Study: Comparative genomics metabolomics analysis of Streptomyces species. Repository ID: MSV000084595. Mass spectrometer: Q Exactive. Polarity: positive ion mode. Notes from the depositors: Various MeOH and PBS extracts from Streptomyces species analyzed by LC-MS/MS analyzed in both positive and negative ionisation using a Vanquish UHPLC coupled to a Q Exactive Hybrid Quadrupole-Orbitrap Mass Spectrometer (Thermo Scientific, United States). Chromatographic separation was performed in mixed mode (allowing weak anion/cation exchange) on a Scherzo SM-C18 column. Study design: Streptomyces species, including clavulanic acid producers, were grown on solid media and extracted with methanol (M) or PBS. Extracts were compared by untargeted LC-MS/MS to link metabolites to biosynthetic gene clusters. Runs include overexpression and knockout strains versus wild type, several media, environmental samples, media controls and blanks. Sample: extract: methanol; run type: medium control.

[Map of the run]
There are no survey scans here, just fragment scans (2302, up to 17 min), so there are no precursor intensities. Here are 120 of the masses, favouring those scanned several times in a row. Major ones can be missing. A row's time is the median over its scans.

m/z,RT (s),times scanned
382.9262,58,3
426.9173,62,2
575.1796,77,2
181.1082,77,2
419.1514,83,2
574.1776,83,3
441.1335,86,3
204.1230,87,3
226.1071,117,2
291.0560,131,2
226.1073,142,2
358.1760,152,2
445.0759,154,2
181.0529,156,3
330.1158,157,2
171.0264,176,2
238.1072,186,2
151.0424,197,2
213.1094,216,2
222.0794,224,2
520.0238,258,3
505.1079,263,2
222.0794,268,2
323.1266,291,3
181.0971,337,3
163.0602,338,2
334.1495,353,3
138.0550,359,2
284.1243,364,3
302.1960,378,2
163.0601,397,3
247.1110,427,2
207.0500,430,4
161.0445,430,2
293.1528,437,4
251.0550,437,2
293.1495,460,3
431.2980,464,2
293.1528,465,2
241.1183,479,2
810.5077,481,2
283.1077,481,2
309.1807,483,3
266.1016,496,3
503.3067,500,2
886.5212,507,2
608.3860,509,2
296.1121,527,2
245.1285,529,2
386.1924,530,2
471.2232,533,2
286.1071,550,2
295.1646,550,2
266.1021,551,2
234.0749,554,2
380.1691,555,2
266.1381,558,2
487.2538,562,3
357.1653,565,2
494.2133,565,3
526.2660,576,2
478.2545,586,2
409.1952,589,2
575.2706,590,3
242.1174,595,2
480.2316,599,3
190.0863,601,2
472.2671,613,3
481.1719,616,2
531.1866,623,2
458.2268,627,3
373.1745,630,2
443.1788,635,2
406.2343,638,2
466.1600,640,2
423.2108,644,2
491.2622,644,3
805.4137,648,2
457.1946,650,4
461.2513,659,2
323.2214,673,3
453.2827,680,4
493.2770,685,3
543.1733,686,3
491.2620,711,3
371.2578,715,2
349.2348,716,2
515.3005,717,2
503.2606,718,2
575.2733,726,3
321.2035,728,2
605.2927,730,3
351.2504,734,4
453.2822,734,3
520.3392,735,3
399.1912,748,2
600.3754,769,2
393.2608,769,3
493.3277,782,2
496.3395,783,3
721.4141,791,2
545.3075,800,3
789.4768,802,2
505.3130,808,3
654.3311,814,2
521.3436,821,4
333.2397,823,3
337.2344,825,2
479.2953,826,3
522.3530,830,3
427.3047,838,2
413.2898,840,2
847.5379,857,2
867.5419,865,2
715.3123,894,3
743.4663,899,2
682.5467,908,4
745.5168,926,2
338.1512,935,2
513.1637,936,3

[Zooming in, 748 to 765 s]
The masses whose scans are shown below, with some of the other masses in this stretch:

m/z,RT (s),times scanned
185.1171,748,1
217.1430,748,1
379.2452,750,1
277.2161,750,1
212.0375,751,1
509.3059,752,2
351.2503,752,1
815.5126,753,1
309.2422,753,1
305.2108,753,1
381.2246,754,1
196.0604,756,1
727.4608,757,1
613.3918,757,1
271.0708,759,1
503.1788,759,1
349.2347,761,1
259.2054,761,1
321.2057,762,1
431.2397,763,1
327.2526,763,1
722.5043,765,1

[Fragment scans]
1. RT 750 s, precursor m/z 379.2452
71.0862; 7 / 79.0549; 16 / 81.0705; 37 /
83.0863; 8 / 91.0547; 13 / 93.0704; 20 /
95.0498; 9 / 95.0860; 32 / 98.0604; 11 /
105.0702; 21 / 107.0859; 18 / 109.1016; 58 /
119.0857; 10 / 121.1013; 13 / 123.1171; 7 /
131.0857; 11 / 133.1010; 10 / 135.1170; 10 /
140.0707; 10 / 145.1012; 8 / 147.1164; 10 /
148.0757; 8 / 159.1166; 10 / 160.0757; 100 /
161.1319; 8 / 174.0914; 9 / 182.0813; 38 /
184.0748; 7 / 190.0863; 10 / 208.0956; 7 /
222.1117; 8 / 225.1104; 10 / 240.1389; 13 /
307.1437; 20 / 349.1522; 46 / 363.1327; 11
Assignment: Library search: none. Formula: undetermined. Low-mass fragments fit 160.0757 C10H10NO+, 109.1016 C8H13+, 105.0702 C8H9+, 95.0860 C7H11+, 81.0705 C6H9+.

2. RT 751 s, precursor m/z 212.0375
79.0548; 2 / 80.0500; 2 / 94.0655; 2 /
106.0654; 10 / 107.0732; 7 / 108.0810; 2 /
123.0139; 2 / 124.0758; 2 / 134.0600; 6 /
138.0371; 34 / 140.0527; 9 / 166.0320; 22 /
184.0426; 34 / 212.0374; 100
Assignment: Composition C9H10NO3S+; not identified further.

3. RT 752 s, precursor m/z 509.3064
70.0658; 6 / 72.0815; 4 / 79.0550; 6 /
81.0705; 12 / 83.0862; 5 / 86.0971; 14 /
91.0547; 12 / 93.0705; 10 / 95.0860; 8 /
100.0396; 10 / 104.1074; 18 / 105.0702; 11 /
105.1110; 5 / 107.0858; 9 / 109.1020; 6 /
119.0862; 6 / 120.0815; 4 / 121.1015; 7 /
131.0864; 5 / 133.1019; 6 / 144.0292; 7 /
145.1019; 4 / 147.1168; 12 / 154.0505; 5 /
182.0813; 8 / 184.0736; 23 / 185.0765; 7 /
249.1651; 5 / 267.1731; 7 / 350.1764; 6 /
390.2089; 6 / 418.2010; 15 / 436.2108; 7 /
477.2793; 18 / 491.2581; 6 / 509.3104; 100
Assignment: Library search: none. Formula: undetermined. Low-mass fragments fit 147.1168 C11H15+, 105.0702 C8H9+, 104.1074 C5H14NO+, 91.0547 C7H7+, 86.0971 C5H12N+.

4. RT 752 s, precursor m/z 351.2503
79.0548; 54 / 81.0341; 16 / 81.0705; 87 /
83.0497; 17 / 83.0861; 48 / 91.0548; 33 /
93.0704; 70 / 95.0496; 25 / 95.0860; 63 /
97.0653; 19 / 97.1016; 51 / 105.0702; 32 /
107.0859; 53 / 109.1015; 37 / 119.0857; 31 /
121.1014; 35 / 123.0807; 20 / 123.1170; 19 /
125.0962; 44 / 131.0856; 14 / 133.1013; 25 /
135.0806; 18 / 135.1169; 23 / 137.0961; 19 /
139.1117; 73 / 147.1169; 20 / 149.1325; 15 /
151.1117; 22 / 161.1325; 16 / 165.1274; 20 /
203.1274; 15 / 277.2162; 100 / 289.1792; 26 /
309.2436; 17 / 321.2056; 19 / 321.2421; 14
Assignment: Ion C19H36NaO4+, likely [M+Na]+ of C19H36O4; structure open. This scan alone may not settle the call.

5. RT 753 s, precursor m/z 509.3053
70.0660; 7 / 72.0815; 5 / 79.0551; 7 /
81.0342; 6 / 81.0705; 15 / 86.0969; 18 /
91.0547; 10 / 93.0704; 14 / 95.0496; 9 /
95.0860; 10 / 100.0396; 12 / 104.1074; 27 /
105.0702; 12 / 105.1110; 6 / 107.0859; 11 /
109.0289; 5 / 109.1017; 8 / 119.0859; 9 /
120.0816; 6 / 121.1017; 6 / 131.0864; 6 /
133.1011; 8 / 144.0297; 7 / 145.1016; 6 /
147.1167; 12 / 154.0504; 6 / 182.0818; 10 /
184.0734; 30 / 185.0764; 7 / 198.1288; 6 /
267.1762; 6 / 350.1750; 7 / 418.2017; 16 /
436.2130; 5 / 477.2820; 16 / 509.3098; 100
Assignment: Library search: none. Formula: undetermined. Low-mass fragments fit 147.1167 C11H15+, 104.1074 C5H14NO+, 93.0704 C7H9+, 86.0969 C5H12N+, 81.0705 C6H9+.

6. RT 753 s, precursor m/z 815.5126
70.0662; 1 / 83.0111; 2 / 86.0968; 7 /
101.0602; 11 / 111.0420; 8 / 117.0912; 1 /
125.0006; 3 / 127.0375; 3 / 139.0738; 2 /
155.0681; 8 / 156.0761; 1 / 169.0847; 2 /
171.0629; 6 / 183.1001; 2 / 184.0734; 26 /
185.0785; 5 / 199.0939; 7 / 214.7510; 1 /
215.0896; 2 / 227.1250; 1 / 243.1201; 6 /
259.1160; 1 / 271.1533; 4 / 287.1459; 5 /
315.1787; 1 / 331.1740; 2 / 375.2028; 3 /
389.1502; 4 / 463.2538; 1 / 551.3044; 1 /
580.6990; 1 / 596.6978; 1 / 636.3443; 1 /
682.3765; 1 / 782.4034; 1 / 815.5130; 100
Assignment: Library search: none. Formula: undetermined. Low-mass fragments fit 117.0912 C6H13O2+, 101.0602 C5H9O2+, 86.0968 C5H12N+.

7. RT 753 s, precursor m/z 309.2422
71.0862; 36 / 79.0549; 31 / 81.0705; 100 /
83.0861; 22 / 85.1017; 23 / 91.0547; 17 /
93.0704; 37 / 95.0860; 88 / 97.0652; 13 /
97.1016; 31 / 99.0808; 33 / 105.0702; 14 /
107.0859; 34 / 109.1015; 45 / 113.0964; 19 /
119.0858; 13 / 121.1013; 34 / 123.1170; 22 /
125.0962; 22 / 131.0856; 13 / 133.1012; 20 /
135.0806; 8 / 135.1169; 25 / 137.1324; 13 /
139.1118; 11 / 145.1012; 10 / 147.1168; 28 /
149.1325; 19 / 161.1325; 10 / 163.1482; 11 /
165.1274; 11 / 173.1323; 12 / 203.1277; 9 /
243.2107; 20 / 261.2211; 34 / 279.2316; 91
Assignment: Fragment formulas: 279.2316 C18H31O2+, 81.0705 C6H9+. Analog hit: FA 18:1;O2 | [M+H-H2O]+ | delta +12.0000 | +C. 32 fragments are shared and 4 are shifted. That gives C19H33O3+. The formula is firmer than the structure.

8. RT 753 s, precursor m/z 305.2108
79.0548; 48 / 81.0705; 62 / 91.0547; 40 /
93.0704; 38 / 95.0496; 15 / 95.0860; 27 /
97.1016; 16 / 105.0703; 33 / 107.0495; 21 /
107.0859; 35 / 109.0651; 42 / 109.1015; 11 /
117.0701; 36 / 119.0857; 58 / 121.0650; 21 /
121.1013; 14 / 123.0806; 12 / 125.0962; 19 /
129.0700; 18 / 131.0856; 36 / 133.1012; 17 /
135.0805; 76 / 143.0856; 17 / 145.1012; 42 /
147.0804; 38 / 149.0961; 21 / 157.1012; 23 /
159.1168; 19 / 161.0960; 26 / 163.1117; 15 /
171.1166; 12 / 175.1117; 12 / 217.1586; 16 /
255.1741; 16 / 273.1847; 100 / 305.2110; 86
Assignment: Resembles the [M+H-H2O]+ spectrum of FA 18:3;O2 (m/z 293.2111); the precursor differs by +C. (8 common, 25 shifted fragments) Ion formula C19H29O3+. The formula is firmer than the structure.

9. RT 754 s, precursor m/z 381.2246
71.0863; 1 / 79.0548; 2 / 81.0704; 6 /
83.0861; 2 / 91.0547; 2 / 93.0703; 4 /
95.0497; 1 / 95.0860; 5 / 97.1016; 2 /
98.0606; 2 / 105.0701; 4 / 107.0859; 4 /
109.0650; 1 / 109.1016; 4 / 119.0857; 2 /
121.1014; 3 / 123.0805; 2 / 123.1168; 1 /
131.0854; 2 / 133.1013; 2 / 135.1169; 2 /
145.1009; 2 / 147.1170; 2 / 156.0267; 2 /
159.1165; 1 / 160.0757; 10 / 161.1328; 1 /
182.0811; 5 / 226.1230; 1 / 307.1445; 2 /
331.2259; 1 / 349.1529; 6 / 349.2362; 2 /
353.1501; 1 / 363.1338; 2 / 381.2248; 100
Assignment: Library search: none. Formula: undetermined. Low-mass fragments fit 160.0757 C10H10NO+, 109.1016 C8H13+, 105.0701 C8H9+, 95.0860 C7H11+, 81.0704 C6H9+.

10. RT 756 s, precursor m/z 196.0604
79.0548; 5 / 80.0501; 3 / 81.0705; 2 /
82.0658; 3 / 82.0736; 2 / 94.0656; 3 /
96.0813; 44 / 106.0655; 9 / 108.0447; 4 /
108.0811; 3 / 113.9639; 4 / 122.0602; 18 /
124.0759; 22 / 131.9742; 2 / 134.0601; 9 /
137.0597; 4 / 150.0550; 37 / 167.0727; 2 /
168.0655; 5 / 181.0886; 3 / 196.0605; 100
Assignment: Fragment formulas: 150.0550 C8H8NO2+, 124.0759 C7H10NO+, 122.0602 C7H8NO+, 96.0813 C6H10N+. Composition C9H10NO4+; not identified further.

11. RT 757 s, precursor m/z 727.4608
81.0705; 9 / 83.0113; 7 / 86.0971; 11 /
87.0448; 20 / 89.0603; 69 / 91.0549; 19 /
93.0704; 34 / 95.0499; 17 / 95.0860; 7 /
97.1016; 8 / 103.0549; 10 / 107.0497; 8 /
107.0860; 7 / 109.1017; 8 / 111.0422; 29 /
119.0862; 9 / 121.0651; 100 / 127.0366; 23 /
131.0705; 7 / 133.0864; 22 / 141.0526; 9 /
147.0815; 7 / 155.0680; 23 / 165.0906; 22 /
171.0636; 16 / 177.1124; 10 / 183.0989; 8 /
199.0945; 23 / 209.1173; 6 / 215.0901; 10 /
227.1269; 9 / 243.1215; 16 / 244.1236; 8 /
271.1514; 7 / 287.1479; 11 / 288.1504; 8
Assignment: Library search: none. Formula: undetermined. Low-mass fragments fit 133.0864 C6H13O3+, 121.0651 C8H9O+, 93.0704 C7H9+, 91.0549 C7H7+, 89.0603 C4H9O2+.

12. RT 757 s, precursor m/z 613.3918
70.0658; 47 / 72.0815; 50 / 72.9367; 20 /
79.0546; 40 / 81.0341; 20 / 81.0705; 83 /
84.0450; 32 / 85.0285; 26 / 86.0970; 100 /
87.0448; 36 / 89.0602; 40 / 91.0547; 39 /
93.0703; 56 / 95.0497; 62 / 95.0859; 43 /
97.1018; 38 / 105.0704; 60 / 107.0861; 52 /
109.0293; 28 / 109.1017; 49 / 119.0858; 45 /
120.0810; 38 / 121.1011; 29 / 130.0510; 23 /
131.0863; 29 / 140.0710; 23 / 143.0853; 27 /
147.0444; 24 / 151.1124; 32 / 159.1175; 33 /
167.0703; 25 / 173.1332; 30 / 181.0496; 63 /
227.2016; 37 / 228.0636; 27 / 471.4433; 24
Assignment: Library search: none. Formula: undetermined. Low-mass fragments fit 105.0704 C8H9+, 95.0497 C6H7O+, 93.0703 C7H9+, 86.0970 C5H12N+, 81.0705 C6H9+.

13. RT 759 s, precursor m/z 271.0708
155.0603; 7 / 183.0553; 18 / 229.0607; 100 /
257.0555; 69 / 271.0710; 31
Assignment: Assigned ions: 257.0555 C13H9N2O4+, 229.0607 C12H9N2O3+, 183.0553 C11H7N2O+, 155.0603 C10H7N2+. Best ion formula, uncertain: C14H11N2O4+.
Chance of each structure for C14H10N2O4 [M+H]+:
  Chandrananimycin A, CC(=O)Nc1cc2nc3c(O)cccc3oc-2cc1=O (0.14)
  none of these (0.86)

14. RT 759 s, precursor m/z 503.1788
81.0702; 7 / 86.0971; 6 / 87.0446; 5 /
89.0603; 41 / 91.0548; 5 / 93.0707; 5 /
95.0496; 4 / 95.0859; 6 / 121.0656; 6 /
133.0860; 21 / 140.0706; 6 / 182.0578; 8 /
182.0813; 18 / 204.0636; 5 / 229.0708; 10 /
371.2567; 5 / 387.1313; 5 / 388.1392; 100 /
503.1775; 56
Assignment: Best ion formula, uncertain: C26H28N2NaO7+. Another ion of the same compound would help confirm this.

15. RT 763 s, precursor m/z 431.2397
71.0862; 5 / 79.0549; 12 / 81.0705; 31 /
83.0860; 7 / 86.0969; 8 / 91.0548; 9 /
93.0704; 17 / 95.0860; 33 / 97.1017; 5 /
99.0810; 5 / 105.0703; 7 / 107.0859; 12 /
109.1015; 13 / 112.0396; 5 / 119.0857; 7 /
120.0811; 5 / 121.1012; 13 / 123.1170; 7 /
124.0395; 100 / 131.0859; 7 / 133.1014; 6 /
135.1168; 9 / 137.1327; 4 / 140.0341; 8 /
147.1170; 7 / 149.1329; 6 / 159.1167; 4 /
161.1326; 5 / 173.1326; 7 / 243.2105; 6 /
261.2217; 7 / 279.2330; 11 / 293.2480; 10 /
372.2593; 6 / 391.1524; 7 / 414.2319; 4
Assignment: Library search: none. Tentative formulas, best first: C21H39N2O3S2+, score 0.20. Low-mass fragments fit 124.0395 C6H6NO2+, 109.1015 C8H13+, 95.0860 C7H11+, 93.0704 C7H9+, 81.0705 C6H9+.

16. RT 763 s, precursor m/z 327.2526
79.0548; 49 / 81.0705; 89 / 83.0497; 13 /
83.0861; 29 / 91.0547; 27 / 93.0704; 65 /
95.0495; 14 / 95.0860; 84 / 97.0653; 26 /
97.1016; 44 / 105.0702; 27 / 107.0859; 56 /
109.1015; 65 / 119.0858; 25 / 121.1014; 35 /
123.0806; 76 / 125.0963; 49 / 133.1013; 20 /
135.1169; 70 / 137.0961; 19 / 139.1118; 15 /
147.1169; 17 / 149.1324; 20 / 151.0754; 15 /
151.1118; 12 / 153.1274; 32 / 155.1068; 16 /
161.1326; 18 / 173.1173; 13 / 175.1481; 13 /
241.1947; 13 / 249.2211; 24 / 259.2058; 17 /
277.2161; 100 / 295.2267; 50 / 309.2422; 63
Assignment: Fragments: 277.2161 C18H29O2+, 135.1169 C10H15+, 123.0806 C8H11O+, 95.0860 C7H11+, 93.0704 C7H9+, 81.0705 C6H9+. Ion C19H35O4+, likely [M+H]+ of C19H34O4; structure open.

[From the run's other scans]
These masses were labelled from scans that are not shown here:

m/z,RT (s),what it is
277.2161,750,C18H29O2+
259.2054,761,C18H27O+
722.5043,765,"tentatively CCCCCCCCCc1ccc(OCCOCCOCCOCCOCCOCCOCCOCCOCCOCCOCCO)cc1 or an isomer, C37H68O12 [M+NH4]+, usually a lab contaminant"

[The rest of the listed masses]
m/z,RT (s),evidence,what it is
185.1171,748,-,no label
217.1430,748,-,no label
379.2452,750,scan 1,no label
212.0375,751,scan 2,C9H10NO3S+
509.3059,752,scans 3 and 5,no label
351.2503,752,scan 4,probably C19H36O4 [M+Na]+
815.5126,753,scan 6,no label
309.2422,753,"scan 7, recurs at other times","C19H33O3+ (perhaps background, or a peak's tail)"
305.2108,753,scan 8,C19H29O3+
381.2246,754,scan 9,no label
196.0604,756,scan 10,C9H10NO4+
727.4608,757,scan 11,no label
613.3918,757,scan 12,no label
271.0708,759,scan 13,tentatively C14H11N2O4+
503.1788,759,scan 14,tentatively C26H28N2NaO7+
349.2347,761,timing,probably [M+Na]+ of the molecule that gives 327.2526 (C19H34O4)
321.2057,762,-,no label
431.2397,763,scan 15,no label
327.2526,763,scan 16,probably C19H34O4 [M+H]+

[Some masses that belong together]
- At 763 s, 2 masses probably come from one molecule, C19H34O4: 327.2526 [M+H]+ and 349.2347 [M+Na]+.